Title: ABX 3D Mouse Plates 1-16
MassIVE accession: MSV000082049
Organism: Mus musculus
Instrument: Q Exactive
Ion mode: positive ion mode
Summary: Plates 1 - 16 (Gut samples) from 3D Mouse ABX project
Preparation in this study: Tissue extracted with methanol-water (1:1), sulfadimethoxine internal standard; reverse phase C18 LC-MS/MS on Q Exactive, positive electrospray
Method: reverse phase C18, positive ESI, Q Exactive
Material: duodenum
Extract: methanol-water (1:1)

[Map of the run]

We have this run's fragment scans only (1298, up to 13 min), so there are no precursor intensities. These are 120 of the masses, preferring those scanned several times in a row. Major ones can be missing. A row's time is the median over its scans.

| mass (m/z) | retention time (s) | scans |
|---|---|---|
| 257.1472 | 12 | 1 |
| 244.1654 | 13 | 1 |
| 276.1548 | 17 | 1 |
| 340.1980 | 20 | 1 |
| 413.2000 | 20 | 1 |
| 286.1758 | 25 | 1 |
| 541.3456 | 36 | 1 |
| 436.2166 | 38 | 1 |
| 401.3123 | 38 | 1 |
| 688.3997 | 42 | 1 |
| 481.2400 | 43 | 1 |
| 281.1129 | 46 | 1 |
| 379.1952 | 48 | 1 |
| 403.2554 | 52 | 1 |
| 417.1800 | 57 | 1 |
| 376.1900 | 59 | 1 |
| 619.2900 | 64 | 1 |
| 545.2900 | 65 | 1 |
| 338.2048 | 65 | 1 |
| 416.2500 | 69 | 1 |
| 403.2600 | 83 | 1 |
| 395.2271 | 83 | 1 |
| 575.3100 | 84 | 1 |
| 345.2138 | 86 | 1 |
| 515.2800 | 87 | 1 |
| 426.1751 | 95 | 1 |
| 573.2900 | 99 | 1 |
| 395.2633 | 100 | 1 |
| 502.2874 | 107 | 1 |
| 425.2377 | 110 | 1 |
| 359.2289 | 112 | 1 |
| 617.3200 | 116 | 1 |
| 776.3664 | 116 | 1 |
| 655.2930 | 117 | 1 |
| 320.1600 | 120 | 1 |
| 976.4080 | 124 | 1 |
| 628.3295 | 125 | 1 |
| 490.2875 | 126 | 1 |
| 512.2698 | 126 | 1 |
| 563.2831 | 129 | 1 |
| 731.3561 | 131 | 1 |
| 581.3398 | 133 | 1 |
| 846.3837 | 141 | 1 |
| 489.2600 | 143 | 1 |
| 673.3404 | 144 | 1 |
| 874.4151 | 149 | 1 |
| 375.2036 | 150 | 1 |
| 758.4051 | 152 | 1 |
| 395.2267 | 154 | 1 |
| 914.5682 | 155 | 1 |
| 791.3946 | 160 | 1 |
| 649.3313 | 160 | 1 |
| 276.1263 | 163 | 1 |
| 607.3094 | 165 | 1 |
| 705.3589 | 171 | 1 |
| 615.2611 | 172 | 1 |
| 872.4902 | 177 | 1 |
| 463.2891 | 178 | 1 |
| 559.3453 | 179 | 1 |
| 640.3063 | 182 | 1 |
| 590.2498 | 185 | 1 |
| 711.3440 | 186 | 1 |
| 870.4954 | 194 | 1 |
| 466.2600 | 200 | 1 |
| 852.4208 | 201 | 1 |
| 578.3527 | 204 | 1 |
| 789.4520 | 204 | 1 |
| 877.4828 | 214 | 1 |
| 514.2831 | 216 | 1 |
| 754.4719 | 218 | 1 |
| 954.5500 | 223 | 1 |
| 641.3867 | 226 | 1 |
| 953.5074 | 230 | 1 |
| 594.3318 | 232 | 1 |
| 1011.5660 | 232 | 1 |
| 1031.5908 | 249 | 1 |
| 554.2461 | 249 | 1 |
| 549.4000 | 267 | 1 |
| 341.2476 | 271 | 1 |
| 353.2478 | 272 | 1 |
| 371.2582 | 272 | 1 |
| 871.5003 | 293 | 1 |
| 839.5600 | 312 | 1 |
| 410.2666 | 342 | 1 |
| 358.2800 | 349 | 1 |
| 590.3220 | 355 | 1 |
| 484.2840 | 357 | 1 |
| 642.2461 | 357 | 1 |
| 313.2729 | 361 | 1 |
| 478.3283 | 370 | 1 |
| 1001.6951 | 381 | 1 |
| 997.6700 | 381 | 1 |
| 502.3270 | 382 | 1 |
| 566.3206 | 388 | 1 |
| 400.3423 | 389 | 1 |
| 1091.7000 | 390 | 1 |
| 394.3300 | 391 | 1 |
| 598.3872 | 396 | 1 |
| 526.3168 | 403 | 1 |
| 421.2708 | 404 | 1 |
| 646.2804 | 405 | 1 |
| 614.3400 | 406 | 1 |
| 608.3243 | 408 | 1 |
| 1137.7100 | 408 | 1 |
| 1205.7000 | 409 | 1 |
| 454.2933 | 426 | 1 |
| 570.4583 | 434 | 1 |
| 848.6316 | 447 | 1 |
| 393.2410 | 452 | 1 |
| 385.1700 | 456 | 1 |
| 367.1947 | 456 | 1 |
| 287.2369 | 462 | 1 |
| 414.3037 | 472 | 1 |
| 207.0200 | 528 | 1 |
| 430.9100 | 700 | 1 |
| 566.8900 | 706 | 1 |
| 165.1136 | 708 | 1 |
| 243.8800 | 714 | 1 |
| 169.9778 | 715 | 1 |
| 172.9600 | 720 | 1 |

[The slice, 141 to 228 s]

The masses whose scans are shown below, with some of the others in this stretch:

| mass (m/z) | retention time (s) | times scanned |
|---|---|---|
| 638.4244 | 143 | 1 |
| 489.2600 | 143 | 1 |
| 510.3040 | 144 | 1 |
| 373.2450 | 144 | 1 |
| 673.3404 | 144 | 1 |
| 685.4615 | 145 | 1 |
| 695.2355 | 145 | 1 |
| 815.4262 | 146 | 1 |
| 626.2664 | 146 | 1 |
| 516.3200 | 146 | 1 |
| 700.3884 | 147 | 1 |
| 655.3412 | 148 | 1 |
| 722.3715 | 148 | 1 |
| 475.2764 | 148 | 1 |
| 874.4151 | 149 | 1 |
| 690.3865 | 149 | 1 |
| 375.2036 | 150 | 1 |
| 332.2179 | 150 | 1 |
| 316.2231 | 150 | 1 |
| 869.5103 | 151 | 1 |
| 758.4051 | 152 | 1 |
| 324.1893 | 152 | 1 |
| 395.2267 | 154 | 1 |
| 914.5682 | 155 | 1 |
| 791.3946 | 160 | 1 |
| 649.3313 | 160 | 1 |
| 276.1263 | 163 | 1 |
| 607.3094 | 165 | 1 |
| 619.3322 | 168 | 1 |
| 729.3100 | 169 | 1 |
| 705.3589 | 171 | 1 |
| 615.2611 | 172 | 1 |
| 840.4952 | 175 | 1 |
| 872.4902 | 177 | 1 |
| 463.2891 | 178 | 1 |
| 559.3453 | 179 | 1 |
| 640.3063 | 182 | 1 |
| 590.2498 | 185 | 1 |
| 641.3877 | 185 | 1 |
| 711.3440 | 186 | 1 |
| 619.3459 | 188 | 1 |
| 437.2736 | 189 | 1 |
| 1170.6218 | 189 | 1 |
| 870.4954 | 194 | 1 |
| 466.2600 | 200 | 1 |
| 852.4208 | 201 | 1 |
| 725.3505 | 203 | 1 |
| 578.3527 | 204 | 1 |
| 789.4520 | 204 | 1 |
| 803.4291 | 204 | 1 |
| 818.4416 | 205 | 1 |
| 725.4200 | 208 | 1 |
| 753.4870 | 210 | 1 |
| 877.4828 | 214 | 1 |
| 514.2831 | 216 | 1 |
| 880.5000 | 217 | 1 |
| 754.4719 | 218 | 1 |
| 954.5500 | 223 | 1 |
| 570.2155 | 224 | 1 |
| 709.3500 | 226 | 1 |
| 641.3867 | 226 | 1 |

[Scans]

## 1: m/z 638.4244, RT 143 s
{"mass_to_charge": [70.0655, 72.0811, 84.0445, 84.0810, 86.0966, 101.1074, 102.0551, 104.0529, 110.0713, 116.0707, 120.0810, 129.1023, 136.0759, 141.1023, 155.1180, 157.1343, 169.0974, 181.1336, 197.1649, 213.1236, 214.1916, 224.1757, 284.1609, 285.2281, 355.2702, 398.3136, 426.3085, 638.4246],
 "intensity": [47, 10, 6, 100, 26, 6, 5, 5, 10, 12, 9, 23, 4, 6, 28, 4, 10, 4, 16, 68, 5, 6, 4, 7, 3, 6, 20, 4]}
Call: C31H56N7O7+; most likely C31H55N7O7 as [M+H]+. No structure assigned. Likely class: Polypeptides.
Fragment ions: 638.4246 = C31H56N7O7+ (precursor) | 426.3085 = C21H40N5O4+ | 398.3136 = C20H40N5O3+ | 285.2281 = C14H29N4O2+ | 224.1757 = C12H22N3O+ | 214.1916 = C11H24N3O+ | 213.1236 = C10H17N2O3+ | 197.1649 = C11H21N2O+ | 181.1336 = C10H17N2O+ | 169.0974 = C8H13N2O2+ | 155.1180 = C8H15N2O+ | 141.1023 = C7H13N2O+ | 120.0810 = C8H10N+ | 116.0707 = C5H10NO2+ | 110.0713 = C5H8N3+ | 102.0551 = C4H8NO2+ | 101.1074 = C5H13N2+ | 86.0966 = C5H12N+ | 84.0810 = C5H10N+ | 84.0445 = C4H6NO+ | 72.0811 = C4H10N+ | 70.0655 = C4H8N+

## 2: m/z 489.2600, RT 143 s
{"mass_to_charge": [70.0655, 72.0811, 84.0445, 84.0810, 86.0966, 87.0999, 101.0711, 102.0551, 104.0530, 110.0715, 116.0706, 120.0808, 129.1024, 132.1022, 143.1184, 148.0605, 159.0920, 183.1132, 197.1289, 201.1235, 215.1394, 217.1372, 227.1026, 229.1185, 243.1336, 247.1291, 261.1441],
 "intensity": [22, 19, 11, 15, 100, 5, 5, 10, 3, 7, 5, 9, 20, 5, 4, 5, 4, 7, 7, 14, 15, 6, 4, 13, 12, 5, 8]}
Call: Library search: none. Tentative formulas, best first: C26H37N2O7+ 0.61. If C26H37N2O7+: assigned product ions: 261.1441 C11H21N2O5+, 247.1291 C10H19N2O5+, 243.1336 C11H19N2O4+, 229.1185 C10H17N2O4+, 227.1026 C10H15N2O4+, 215.1394 C10H19N2O3+, 201.1235 C9H17N2O3+, 197.1289 C10H17N2O2+, 183.1132 C9H15N2O2+, 159.0920 C10H11N2+, 148.0605 C5H10NO4+, 132.1022 C6H14NO2+, 120.0808 C8H10N+, 116.0706 C5H10NO2+, 102.0551 C4H8NO2+, 101.0711 C4H9N2O+, 86.0966 C5H12N+, 84.0810 C5H10N+, 84.0445 C4H6NO+, 72.0811 C4H10N+, 70.0655 C4H8N+.

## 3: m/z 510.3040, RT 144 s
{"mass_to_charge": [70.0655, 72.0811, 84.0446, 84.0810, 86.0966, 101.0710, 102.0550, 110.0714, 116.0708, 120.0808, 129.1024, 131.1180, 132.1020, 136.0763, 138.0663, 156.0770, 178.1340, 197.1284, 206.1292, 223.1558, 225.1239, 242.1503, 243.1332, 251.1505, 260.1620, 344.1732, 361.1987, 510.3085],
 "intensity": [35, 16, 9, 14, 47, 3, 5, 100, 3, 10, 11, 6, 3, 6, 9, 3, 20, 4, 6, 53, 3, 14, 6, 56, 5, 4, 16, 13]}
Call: C23H40N7O6+; most likely C23H39N7O6 as [M+H]+. No structure assigned.
Fragment ions: 510.3085 = C23H40N7O6+ (precursor) | 361.1987 = C17H25N6O3+ | 260.1620 = C12H18N7+ | 251.1505 = C12H19N4O2+ | 242.1503 = C11H20N3O3+ | 223.1558 = C11H19N4O+ | 206.1292 = C11H16N3O+ | 197.1284 = C10H17N2O2+ | 178.1340 = C10H16N3+ | 138.0663 = C6H8N3O+ | 136.0763 = C8H10NO+ | 131.1180 = C6H15N2O+ | 120.0808 = C8H10N+ | 110.0714 = C5H8N3+ | 102.0550 = C4H8NO2+ | 86.0966 = C5H12N+ | 84.0810 = C5H10N+ | 84.0446 = C4H6NO+ | 72.0811 = C4H10N+ | 70.0655 = C4H8N+

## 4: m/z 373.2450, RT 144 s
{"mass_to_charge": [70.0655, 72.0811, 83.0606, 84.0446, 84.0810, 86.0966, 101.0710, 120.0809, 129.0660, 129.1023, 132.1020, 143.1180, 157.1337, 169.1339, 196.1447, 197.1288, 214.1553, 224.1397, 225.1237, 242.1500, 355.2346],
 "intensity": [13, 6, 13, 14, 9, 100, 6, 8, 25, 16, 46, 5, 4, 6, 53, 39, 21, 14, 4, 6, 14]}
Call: C17H33N4O5+; most likely C17H32N4O5 as [M+H]+. No structure assigned.
Chance of each structure for C17H32N4O5 [M+H]+: Gln-Ile-Leu, CCC(C)C(NC(=O)C(N)CCC(N)=O)C(=O)NC(CC(C)C)C(=O)O (0.08) | Gln-Leu-Ile, CCC(C)C(NC(=O)C(CC(C)C)NC(=O)C(N)CCC(N)=O)C(=O)O (0.05) | Gln-Leu-Leu, CC(C)CC(NC(=O)C(CC(C)C)NC(=O)C(N)CCC(N)=O)C(=O)O (0.05) | not listed (0.82)
Fragment ions: 355.2346 = C17H31N4O4+ (loss of H2O) | 242.1500 = C11H20N3O3+ | 224.1397 = C11H18N3O2+ | 214.1553 = C10H20N3O2+ | 197.1288 = C10H17N2O2+ | 196.1447 = C10H18N3O+ | 169.1339 = C9H17N2O+ | 143.1180 = C7H15N2O+ | 132.1020 = C6H14NO2+ | 129.0660 = C5H9N2O2+ | 120.0809 = C8H10N+ | 101.0710 = C4H9N2O+ | 86.0966 = C5H12N+ | 84.0810 = C5H10N+ | 84.0446 = C4H6NO+ | 83.0606 = C4H7N2+ | 72.0811 = C4H10N+ | 70.0655 = C4H8N+

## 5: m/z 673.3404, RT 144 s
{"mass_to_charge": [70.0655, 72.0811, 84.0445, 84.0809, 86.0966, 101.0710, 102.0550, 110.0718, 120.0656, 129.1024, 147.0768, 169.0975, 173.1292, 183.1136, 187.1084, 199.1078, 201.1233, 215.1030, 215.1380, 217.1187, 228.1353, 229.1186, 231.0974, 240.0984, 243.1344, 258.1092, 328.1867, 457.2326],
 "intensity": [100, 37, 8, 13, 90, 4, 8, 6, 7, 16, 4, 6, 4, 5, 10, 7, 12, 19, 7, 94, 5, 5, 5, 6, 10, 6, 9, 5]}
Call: Tentative composition C29H49N6O12+.
Fragment ions: 328.1867 = C15H26N3O5+ | 258.1092 = C10H16N3O5+ | 243.1344 = C11H19N2O4+ | 240.0984 = C10H14N3O4+ | 231.0974 = C9H15N2O5+ | 229.1186 = C10H17N2O4+ | 228.1353 = C10H18N3O3+ | 217.1187 = C9H17N2O4+ | 215.1030 = C9H15N2O4+ | 201.1233 = C9H17N2O3+ | 199.1078 = C9H15N2O3+ | 187.1084 = C8H15N2O3+ | 183.1136 = C9H15N2O2+ | 173.1292 = C8H17N2O2+ | 169.0975 = C8H13N2O2+ | 147.0768 = C5H11N2O3+ | 120.0656 = C4H10NO3+ | 110.0718 = C5H8N3+ | 102.0550 = C4H8NO2+ | 101.0710 = C4H9N2O+ | 86.0966 = C5H12N+ | 84.0809 = C5H10N+ | 84.0445 = C4H6NO+ | 72.0811 = C4H10N+ | 70.0655 = C4H8N+

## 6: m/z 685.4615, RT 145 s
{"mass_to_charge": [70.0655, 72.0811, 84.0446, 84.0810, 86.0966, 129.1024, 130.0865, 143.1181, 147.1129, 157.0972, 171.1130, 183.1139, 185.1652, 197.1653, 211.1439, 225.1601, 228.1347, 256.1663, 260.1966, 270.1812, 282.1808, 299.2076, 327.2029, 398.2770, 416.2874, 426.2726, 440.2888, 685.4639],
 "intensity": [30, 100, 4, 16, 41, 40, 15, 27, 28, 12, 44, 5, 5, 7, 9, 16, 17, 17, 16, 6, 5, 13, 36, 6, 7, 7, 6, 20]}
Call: C32H61N8O8+; most likely C32H60N8O8 as [M+H]+. No structure assigned.
Fragment ions: 685.4639 = C32H61N8O8+ (precursor) | 426.2726 = C20H36N5O5+ | 416.2874 = C19H38N5O5+ | 398.2770 = C19H36N5O4+ | 299.2076 = C14H27N4O3+ | 282.1808 = C14H24N3O3+ | 270.1812 = C13H24N3O3+ | 260.1966 = C12H26N3O3+ | 256.1663 = C12H22N3O3+ | 228.1347 = C10H18N3O3+ | 225.1601 = C12H21N2O2+ | 211.1439 = C11H19N2O2+ | 197.1653 = C11H21N2O+ | 185.1652 = C10H21N2O+ | 183.1139 = C9H15N2O2+ | 171.1130 = C8H15N2O2+ | 157.0972 = C7H13N2O2+ | 147.1129 = C6H15N2O2+ | 143.1181 = C7H15N2O+ | 130.0865 = C6H12NO2+ | 86.0966 = C5H12N+ | 84.0810 = C5H10N+ | 72.0811 = C4H10N+ | 70.0655 = C4H8N+

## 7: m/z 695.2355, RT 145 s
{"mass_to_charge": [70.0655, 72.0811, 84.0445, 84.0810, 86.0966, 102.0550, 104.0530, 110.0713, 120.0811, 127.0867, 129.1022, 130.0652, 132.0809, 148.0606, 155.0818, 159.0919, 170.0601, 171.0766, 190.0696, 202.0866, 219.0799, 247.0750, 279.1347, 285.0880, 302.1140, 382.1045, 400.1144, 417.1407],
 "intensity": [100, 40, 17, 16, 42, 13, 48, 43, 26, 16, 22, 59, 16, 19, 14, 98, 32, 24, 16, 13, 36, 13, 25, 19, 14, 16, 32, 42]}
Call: C29H39N6O12S+; most likely C29H38N6O12S as [M+H]+. No structure assigned.
Chance of each structure for C29H38N6O12S [M+H]+: CSCCC(NC(=O)C(CC(=O)O)NC(=O)C(CC(=O)O)NC(=O)C(N)Cc1c[nH]c2ccccc12)C(=O)NC(CCC(=O)O)C(=O)O (in silico) (0.23) | not listed (0.77)
Fragment ions: 202.0866 = C12H12NO2+ | 171.0766 = C7H11N2O3+ | 159.0919 = C10H11N2+ | 155.0818 = C7H11N2O2+ | 148.0606 = C5H10NO4+ | 132.0809 = C9H10N+ | 130.0652 = C9H8N+ | 127.0867 = C6H11N2O+ | 120.0811 = C8H10N+ | 110.0713 = C5H8N3+ | 104.0530 = C4H10NS+ | 102.0550 = C4H8NO2+ | 86.0966 = C5H12N+ | 84.0810 = C5H10N+ | 84.0445 = C4H6NO+ | 72.0811 = C4H10N+ | 70.0655 = C4H8N+

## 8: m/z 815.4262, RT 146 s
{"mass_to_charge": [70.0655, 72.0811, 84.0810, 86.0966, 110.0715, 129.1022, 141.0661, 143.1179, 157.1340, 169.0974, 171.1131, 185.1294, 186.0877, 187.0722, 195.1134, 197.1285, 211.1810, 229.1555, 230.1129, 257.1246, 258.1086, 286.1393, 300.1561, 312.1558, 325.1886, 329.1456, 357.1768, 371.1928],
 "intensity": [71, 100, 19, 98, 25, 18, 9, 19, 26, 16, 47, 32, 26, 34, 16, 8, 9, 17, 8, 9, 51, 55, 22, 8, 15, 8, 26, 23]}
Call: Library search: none. No formula scored well. Low-mass fragments fit 171.1131 C8H15N2O2+, 169.0974 C8H13N2O2+, 157.1340 C8H17N2O+, 143.1179 C7H15N2O+, 141.0661 C6H9N2O2+, 110.0715 C5H8N3+, 86.0966 C5H12N+, 84.0810 C5H10N+, 72.0811 C4H10N+, 70.0655 C4H8N+.

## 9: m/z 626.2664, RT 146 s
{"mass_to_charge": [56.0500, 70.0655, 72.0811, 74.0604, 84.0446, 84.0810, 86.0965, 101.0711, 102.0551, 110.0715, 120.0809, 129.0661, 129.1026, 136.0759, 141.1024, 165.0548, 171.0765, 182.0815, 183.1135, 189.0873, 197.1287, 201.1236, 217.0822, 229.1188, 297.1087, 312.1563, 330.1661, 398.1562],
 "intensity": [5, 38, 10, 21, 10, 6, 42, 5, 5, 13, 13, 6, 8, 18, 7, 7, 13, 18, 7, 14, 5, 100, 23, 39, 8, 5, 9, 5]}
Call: Tentatively CC(C)CC(NC(=O)C(N)CC(=O)O)C(=O)NC(C(=O)NC(CC(=O)O)C(=O)NC(Cc1ccc(O)cc1)C(=O)O)C(C)O or a related isomer (C27H39N5O12, [M+H]+). Likely class: Polypeptides.
Fragment ions: 398.1562 = C17H24N3O8+ | 330.1661 = C14H24N3O6+ | 312.1563 = C14H22N3O5+ | 297.1087 = C13H17N2O6+ | 229.1188 = C10H17N2O4+ | 217.0822 = C8H13N2O5+ | 201.1236 = C9H17N2O3+ | 197.1287 = C10H17N2O2+ | 189.0873 = C7H13N2O4+ | 183.1135 = C9H15N2O2+ | 182.0815 = C9H12NO3+ | 171.0765 = C7H11N2O3+ | 165.0548 = C9H9O3+ | 141.1024 = C7H13N2O+ | 136.0759 = C8H10NO+ | 129.0661 = C5H9N2O2+ | 120.0809 = C8H10N+ | 110.0715 = C5H8N3+ | 102.0551 = C4H8NO2+ | 101.0711 = C4H9N2O+ | 86.0965 = C5H12N+ | 84.0810 = C5H10N+ | 84.0446 = C4H6NO+ | 74.0604 = C3H8NO+ | 72.0811 = C4H10N+ | 70.0655 = C4H8N+ | 56.0500 = C3H6N+

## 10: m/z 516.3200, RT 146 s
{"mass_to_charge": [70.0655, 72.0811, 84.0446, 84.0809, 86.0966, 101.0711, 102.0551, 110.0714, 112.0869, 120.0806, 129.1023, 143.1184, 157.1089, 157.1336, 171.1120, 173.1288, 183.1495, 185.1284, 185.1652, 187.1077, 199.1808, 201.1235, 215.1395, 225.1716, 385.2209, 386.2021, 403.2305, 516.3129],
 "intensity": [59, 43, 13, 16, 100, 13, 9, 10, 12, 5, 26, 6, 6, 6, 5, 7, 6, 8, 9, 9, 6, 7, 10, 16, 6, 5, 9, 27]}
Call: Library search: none. No formula scored well. Low-mass fragments fit 173.1288 C8H17N2O2+, 157.1336 C8H17N2O+, 143.1184 C7H15N2O+, 120.0806 C8H10N+, 112.0869 C5H10N3+, 110.0714 C5H8N3+, 102.0551 C4H8NO2+, 101.0711 C4H9N2O+, 86.0966 C5H12N+, 84.0809 C5H10N+, 84.0446 C4H6NO+, 72.0811 C4H10N+, 70.0655 C4H8N+.

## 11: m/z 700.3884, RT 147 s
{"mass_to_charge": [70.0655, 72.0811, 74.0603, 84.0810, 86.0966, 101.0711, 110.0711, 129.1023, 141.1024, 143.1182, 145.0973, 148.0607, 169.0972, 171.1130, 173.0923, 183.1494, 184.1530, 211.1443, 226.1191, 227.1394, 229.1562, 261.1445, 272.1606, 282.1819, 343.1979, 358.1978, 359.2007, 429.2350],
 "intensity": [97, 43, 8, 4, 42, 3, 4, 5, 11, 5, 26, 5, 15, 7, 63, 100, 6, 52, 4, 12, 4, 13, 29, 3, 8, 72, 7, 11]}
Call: C31H54N7O11+; most likely C31H53N7O11 as [M+H]+. No structure assigned.
Chance of each structure for C31H53N7O11 [M+H]+: CC(C)CC(NC(=O)C1CCCN1C(=O)C(C)NC(=O)C(NC(=O)C(C)NC(=O)C(N)C(C)O)C(C)C)C(=O)NC(CCC(=O)O)C(=O)O (in silico) (0.13) | not listed (0.87)
Fragment ions: 272.1606 = C12H22N3O4+ | 261.1445 = C11H21N2O5+ | 227.1394 = C11H19N2O3+ | 226.1191 = C10H16N3O3+ | 211.1443 = C11H19N2O2+ | 183.1494 = C10H19N2O+ | 173.0923 = C7H13N2O3+ | 171.1130 = C8H15N2O2+ | 169.0972 = C8H13N2O2+ | 148.0607 = C5H10NO4+ | 145.0973 = C6H13N2O2+ | 143.1182 = C7H15N2O+ | 141.1024 = C7H13N2O+ | 86.0966 = C5H12N+ | 74.0603 = C3H8NO+ | 72.0811 = C4H10N+ | 70.0655 = C4H8N+

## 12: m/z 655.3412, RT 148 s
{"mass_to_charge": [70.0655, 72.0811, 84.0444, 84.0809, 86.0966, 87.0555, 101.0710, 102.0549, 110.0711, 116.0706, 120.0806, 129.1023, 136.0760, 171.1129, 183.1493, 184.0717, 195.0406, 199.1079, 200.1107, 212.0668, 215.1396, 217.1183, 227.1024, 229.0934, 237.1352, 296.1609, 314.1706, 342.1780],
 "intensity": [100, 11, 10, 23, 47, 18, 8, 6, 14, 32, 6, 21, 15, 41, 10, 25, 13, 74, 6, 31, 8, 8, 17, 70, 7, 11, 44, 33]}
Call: Tentative composition C28H47N8O10+. Likely class: Polypeptides.
Fragment ions: 342.1780 = C14H24N5O5+ | 314.1706 = C14H24N3O5+ | 296.1609 = C14H22N3O4+ | 237.1352 = C11H17N4O2+ | 229.0934 = C8H13N4O4+ | 227.1024 = C10H15N2O4+ | 217.1183 = C9H17N2O4+ | 215.1396 = C10H19N2O3+ | 212.0668 = C8H10N3O4+ | 199.1079 = C9H15N2O3+ | 195.0406 = C8H7N2O4+ | 184.0717 = C7H10N3O3+ | 183.1493 = C10H19N2O+ | 171.1129 = C8H15N2O2+ | 136.0760 = C8H10NO+ | 120.0806 = C8H10N+ | 116.0706 = C5H10NO2+ | 110.0711 = C5H8N3+ | 102.0549 = C4H8NO2+ | 101.0710 = C4H9N2O+ | 87.0555 = C3H7N2O+ | 86.0966 = C5H12N+ | 84.0809 = C5H10N+ | 84.0444 = C4H6NO+ | 72.0811 = C4H10N+ | 70.0655 = C4H8N+

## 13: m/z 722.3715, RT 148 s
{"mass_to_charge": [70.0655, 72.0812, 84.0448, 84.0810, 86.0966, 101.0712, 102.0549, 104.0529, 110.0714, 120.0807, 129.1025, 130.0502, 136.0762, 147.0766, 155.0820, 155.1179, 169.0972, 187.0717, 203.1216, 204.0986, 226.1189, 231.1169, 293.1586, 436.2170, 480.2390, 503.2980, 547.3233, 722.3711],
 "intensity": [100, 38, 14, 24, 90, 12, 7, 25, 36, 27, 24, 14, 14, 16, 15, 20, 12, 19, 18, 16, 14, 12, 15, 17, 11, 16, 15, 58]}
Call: Comes out with scan 11, and the two masses fit one molecule, C31H53N7O11, as [M+H]+ there and [M+Na]+ here. So this ion is probably C31H53N7NaO11+.
Fragment ions: 722.3711 = C31H53N7NaO11+ (precursor) | 226.1189 = C10H16N3O3+ | 187.0717 = C7H11N2O4+ | 169.0972 = C8H13N2O2+ | 155.1179 = C8H15N2O+ | 155.0820 = C7H11N2O2+ | 147.0766 = C5H11N2O3+ | 136.0762 = C8H10NO+ | 130.0502 = C5H8NO3+ | 120.0807 = C8H10N+ | 110.0714 = C5H8N3+ | 102.0549 = C4H8NO2+ | 101.0712 = C4H9N2O+ | 86.0966 = C5H12N+ | 84.0810 = C5H10N+ | 84.0448 = C4H6NO+ | 72.0812 = C4H10N+ | 70.0655 = C4H8N+

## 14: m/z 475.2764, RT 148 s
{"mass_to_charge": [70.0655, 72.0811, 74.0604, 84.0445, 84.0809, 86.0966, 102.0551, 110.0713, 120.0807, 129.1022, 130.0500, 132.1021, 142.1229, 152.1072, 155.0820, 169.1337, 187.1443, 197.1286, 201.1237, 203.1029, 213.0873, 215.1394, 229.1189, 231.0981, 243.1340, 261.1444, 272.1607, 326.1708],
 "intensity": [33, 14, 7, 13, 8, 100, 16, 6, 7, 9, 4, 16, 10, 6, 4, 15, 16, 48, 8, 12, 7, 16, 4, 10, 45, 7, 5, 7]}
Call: C21H39N4O8+; most likely C21H38N4O8 as [M+H]+. No structure assigned.
Fragment ions: 326.1708 = C15H24N3O5+ | 272.1607 = C12H22N3O4+ | 261.1444 = C11H21N2O5+ | 243.1340 = C11H19N2O4+ | 231.0981 = C9H15N2O5+ | 229.1189 = C10H17N2O4+ | 215.1394 = C10H19N2O3+ | 213.0873 = C9H13N2O4+ | 203.1029 = C8H15N2O4+ | 201.1237 = C9H17N2O3+ | 197.1286 = C10H17N2O2+ | 187.1443 = C9H19N2O2+ | 169.1337 = C9H17N2O+ | 155.0820 = C7H11N2O2+ | 152.1072 = C9H14NO+ | 142.1229 = C8H16NO+ | 132.1021 = C6H14NO2+ | 130.0500 = C5H8NO3+ | 120.0807 = C8H10N+ | 110.0713 = C5H8N3+ | 102.0551 = C4H8NO2+ | 86.0966 = C5H12N+ | 84.0809 = C5H10N+ | 84.0445 = C4H6NO+ | 74.0604 = C3H8NO+ | 72.0811 = C4H10N+ | 70.0655 = C4H8N+

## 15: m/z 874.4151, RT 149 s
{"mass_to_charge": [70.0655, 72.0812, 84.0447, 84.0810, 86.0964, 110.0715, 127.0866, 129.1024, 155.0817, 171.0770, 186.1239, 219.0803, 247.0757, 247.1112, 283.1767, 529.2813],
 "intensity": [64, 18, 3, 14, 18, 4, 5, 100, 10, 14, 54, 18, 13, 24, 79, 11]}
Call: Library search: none. No formula scored well. Low-mass fragments fit 171.0770 C7H11N2O3+, 155.0817 C7H11N2O2+, 86.0964 C5H12N+, 84.0810 C5H10N+, 72.0812 C4H10N+, 70.0655 C4H8N+.

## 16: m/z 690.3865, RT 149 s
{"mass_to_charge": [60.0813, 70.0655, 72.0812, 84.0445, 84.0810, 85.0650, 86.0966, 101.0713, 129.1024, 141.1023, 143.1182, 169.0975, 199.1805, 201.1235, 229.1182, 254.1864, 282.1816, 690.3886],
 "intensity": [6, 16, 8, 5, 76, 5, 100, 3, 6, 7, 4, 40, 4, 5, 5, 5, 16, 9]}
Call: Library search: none. No formula scored well. Low-mass fragments fit 169.0975 C8H13N2O2+, 141.1023 C7H13N2O+, 86.0966 C5H12N+, 84.0810 C5H10N+, 72.0812 C4H10N+, 70.0655 C4H8N+, 60.0813 C3H10N+.

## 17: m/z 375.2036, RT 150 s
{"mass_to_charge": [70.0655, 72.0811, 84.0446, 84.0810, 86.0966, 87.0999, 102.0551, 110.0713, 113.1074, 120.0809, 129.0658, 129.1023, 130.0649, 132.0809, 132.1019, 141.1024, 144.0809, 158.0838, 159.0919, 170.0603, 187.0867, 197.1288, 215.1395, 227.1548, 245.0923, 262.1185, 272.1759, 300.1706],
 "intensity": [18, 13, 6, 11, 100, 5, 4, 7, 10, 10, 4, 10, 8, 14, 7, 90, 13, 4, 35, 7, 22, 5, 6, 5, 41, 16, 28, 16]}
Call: Tentatively CCC(C)C(N)C(=O)NC(Cc1c[nH]c2ccccc12)C(=O)NCC(=O)O or a related isomer (C19H26N4O4, [M+H]+). Likely class: Polypeptides.
Fragment ions: 300.1706 = C17H22N3O2+ (loss of C2H5NO2) | 272.1759 = C16H22N3O+ | 262.1185 = C13H16N3O3+ | 245.0923 = C13H13N2O3+ | 227.1548 = C15H19N2+ | 215.1395 = C10H19N2O3+ | 197.1288 = C10H17N2O2+ | 187.0867 = C11H11N2O+ | 170.0603 = C11H8NO+ | 159.0919 = C10H11N2+ | 144.0809 = C10H10N+ | 141.1024 = C7H13N2O+ | 132.1019 = C6H14NO2+ | 132.0809 = C9H10N+ | 130.0649 = C9H8N+ | 120.0809 = C8H10N+ | 113.1074 = C6H13N2+ | 110.0713 = C5H8N3+ | 86.0966 = C5H12N+ | 84.0810 = C5H10N+ | 84.0446 = C4H6NO+ | 72.0811 = C4H10N+ | 70.0655 = C4H8N+

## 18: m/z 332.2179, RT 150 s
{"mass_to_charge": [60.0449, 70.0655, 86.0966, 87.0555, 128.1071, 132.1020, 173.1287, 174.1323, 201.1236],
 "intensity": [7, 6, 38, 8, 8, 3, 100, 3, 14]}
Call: C15H30N3O5+; most likely C15H29N3O5 as [M+H]+. No structure assigned. Likely class: Carboxylic acids and derivatives.
Chance of each structure for C15H29N3O5 [M+H]+: Ser-Ile-Ile, CCC(C)C(NC(=O)C(NC(=O)C(N)CO)C(C)CC)C(=O)O (0.16) | Ser-Ile-Leu, CCC(C)C(NC(=O)C(N)CO)C(=O)NC(CC(C)C)C(=O)O (0.10) | Ser-Leu-Leu, CC(C)CC(NC(=O)C(CC(C)C)NC(=O)C(N)CO)C(=O)O (0.04) | Ser-Leu-Ile, CCC(C)C(NC(=O)C(CC(C)C)NC(=O)C(N)CO)C(=O)O (0.04) | not listed (0.66)
Fragment ions: 201.1236 = C9H17N2O3+ | 173.1287 = C8H17N2O2+ | 128.1071 = C7H14NO+ | 87.0555 = C3H7N2O+ | 86.0966 = C5H12N+ | 70.0655 = C4H8N+ | 60.0449 = C2H6NO+

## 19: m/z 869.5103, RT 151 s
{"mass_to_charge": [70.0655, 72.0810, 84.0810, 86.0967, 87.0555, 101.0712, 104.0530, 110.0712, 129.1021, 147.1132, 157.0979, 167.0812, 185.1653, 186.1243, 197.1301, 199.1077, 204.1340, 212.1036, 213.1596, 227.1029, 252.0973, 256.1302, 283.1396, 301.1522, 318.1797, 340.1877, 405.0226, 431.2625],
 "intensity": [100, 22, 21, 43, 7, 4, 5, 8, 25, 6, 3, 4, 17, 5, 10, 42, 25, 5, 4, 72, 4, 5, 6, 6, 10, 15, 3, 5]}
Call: Tentative composition C39H69N10O12+.
Fragment ions: 318.1797 = C13H20N9O+ | 227.1029 = C10H15N2O4+ | 212.1036 = C9H14N3O3+ | 204.1340 = C8H18N3O3+ | 199.1077 = C9H15N2O3+ | 186.1243 = C8H16N3O2+ | 185.1653 = C10H21N2O+ | 147.1132 = C6H15N2O2+ | 110.0712 = C5H8N3+ | 87.0555 = C3H7N2O+ | 86.0967 = C5H12N+ | 84.0810 = C5H10N+ | 72.0810 = C4H10N+ | 70.0655 = C4H8N+

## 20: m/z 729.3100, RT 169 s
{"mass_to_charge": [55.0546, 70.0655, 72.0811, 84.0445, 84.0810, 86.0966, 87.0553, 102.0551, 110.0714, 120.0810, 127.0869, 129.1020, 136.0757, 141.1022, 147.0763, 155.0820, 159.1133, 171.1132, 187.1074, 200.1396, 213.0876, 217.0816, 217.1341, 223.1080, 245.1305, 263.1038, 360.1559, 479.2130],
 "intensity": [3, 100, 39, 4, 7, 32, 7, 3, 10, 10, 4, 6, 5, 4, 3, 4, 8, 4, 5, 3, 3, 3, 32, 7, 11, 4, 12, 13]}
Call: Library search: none. No formula scored well. Low-mass fragments fit 159.1133 C7H15N2O2+, 120.0810 C8H10N+, 110.0714 C5H8N3+, 87.0553 C3H7N2O+, 86.0966 C5H12N+, 84.0810 C5H10N+, 72.0811 C4H10N+, 70.0655 C4H8N+.

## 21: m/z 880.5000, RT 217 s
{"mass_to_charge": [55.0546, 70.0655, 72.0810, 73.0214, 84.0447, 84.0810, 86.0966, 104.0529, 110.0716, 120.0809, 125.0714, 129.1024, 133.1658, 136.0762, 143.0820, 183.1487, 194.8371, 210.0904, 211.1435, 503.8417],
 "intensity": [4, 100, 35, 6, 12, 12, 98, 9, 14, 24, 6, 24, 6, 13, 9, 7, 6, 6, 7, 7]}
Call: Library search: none. No formula scored well. Low-mass fragments fit 143.0820 C6H11N2O2+, 136.0762 C8H10NO+, 125.0714 C6H9N2O+, 120.0809 C8H10N+, 110.0716 C5H8N3+, 86.0966 C5H12N+, 84.0810 C5H10N+, 84.0447 C4H6NO+, 72.0810 C4H10N+, 70.0655 C4H8N+.

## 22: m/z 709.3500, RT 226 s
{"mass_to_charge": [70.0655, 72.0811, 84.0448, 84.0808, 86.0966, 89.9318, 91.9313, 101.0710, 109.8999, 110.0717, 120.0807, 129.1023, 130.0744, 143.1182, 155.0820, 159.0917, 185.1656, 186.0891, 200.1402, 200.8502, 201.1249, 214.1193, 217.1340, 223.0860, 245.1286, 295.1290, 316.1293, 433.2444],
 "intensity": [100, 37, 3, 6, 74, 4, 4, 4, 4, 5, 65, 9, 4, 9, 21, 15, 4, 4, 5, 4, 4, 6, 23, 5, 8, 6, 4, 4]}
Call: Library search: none. Tentative formulas, best first: C30H53N4O15+ 0.13. Low-mass fragments fit 159.0917 C10H11N2+, 155.0820 C7H11N2O2+, 143.1182 C7H15N2O+, 120.0807 C8H10N+, 110.0717 C5H8N3+, 86.0966 C5H12N+, 84.0808 C5H10N+, 72.0811 C4H10N+, 70.0655 C4H8N+.

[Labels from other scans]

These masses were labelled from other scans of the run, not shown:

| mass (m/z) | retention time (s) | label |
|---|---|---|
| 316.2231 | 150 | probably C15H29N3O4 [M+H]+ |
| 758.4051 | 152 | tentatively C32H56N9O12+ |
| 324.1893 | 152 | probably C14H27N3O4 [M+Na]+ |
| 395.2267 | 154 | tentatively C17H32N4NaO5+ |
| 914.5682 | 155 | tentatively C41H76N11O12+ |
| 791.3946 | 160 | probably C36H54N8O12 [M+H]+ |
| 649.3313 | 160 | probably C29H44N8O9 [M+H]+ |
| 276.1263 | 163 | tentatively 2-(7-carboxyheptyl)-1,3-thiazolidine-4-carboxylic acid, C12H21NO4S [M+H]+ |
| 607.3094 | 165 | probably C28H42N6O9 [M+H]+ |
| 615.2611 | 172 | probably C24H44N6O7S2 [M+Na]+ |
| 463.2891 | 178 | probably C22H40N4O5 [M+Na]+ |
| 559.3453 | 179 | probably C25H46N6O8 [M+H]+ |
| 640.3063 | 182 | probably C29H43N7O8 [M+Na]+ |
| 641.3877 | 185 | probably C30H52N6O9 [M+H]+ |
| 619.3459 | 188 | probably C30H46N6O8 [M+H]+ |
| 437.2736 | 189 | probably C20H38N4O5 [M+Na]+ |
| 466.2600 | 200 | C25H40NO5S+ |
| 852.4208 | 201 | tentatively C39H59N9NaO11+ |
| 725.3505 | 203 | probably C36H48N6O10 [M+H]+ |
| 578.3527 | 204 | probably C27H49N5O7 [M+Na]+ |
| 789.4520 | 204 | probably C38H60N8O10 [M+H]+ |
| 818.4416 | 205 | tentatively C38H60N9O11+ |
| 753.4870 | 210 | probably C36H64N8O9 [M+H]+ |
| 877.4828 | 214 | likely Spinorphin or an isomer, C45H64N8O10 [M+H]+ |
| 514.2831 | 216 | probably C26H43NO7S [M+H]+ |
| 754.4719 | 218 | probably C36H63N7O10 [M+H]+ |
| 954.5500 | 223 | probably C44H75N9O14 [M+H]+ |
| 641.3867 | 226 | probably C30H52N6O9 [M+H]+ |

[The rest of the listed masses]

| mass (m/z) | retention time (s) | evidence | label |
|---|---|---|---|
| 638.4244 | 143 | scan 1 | probably C31H55N7O7 [M+H]+ |
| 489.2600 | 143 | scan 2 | not assigned |
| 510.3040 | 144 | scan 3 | probably C23H39N7O6 [M+H]+ |
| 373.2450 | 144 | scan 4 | probably C17H32N4O5 [M+H]+ |
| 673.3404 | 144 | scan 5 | tentatively C29H49N6O12+ |
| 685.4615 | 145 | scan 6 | probably C32H60N8O8 [M+H]+ |
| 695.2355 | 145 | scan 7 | probably C29H38N6O12S [M+H]+ |
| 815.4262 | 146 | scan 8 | not assigned |
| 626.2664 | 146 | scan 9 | tentatively CC(C)CC(NC(=O)C(N)CC(=O)O)C(=O)NC(C(=O)NC(CC(=O)O)C(=O)NC(Cc1ccc(O)cc1)C(=O)O)C(C)O or an isomer, C27H39N5O12 [M+H]+ |
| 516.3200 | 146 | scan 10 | not assigned |
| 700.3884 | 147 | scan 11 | probably C31H53N7O11 [M+H]+ |
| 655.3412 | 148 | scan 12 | tentatively C28H47N8O10+ |
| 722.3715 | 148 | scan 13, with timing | probably [M+Na]+ of the molecule that gives 700.3884 (C31H53N7O11) |
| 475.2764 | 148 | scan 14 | probably C21H38N4O8 [M+H]+ |
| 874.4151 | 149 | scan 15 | not assigned |
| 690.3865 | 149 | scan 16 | not assigned |
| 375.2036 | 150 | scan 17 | tentatively CCC(C)C(N)C(=O)NC(Cc1c[nH]c2ccccc12)C(=O)NCC(=O)O or an isomer, C19H26N4O4 [M+H]+ |
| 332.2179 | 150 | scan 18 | probably C15H29N3O5 [M+H]+ |
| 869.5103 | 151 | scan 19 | tentatively C39H69N10O12+ |
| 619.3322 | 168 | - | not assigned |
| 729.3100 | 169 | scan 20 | not assigned |
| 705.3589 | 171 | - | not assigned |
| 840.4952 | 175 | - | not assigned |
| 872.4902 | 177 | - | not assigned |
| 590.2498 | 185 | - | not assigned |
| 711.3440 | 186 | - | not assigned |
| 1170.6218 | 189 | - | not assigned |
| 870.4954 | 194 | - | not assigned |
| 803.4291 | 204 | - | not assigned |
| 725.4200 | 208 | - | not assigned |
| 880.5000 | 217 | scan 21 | not assigned |
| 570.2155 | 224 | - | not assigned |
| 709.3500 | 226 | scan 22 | not assigned |

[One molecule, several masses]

- At 147 s, 2 masses probably come from one molecule, C31H53N7O11: 700.3884 [M+H]+ and 722.3715 [M+Na]+.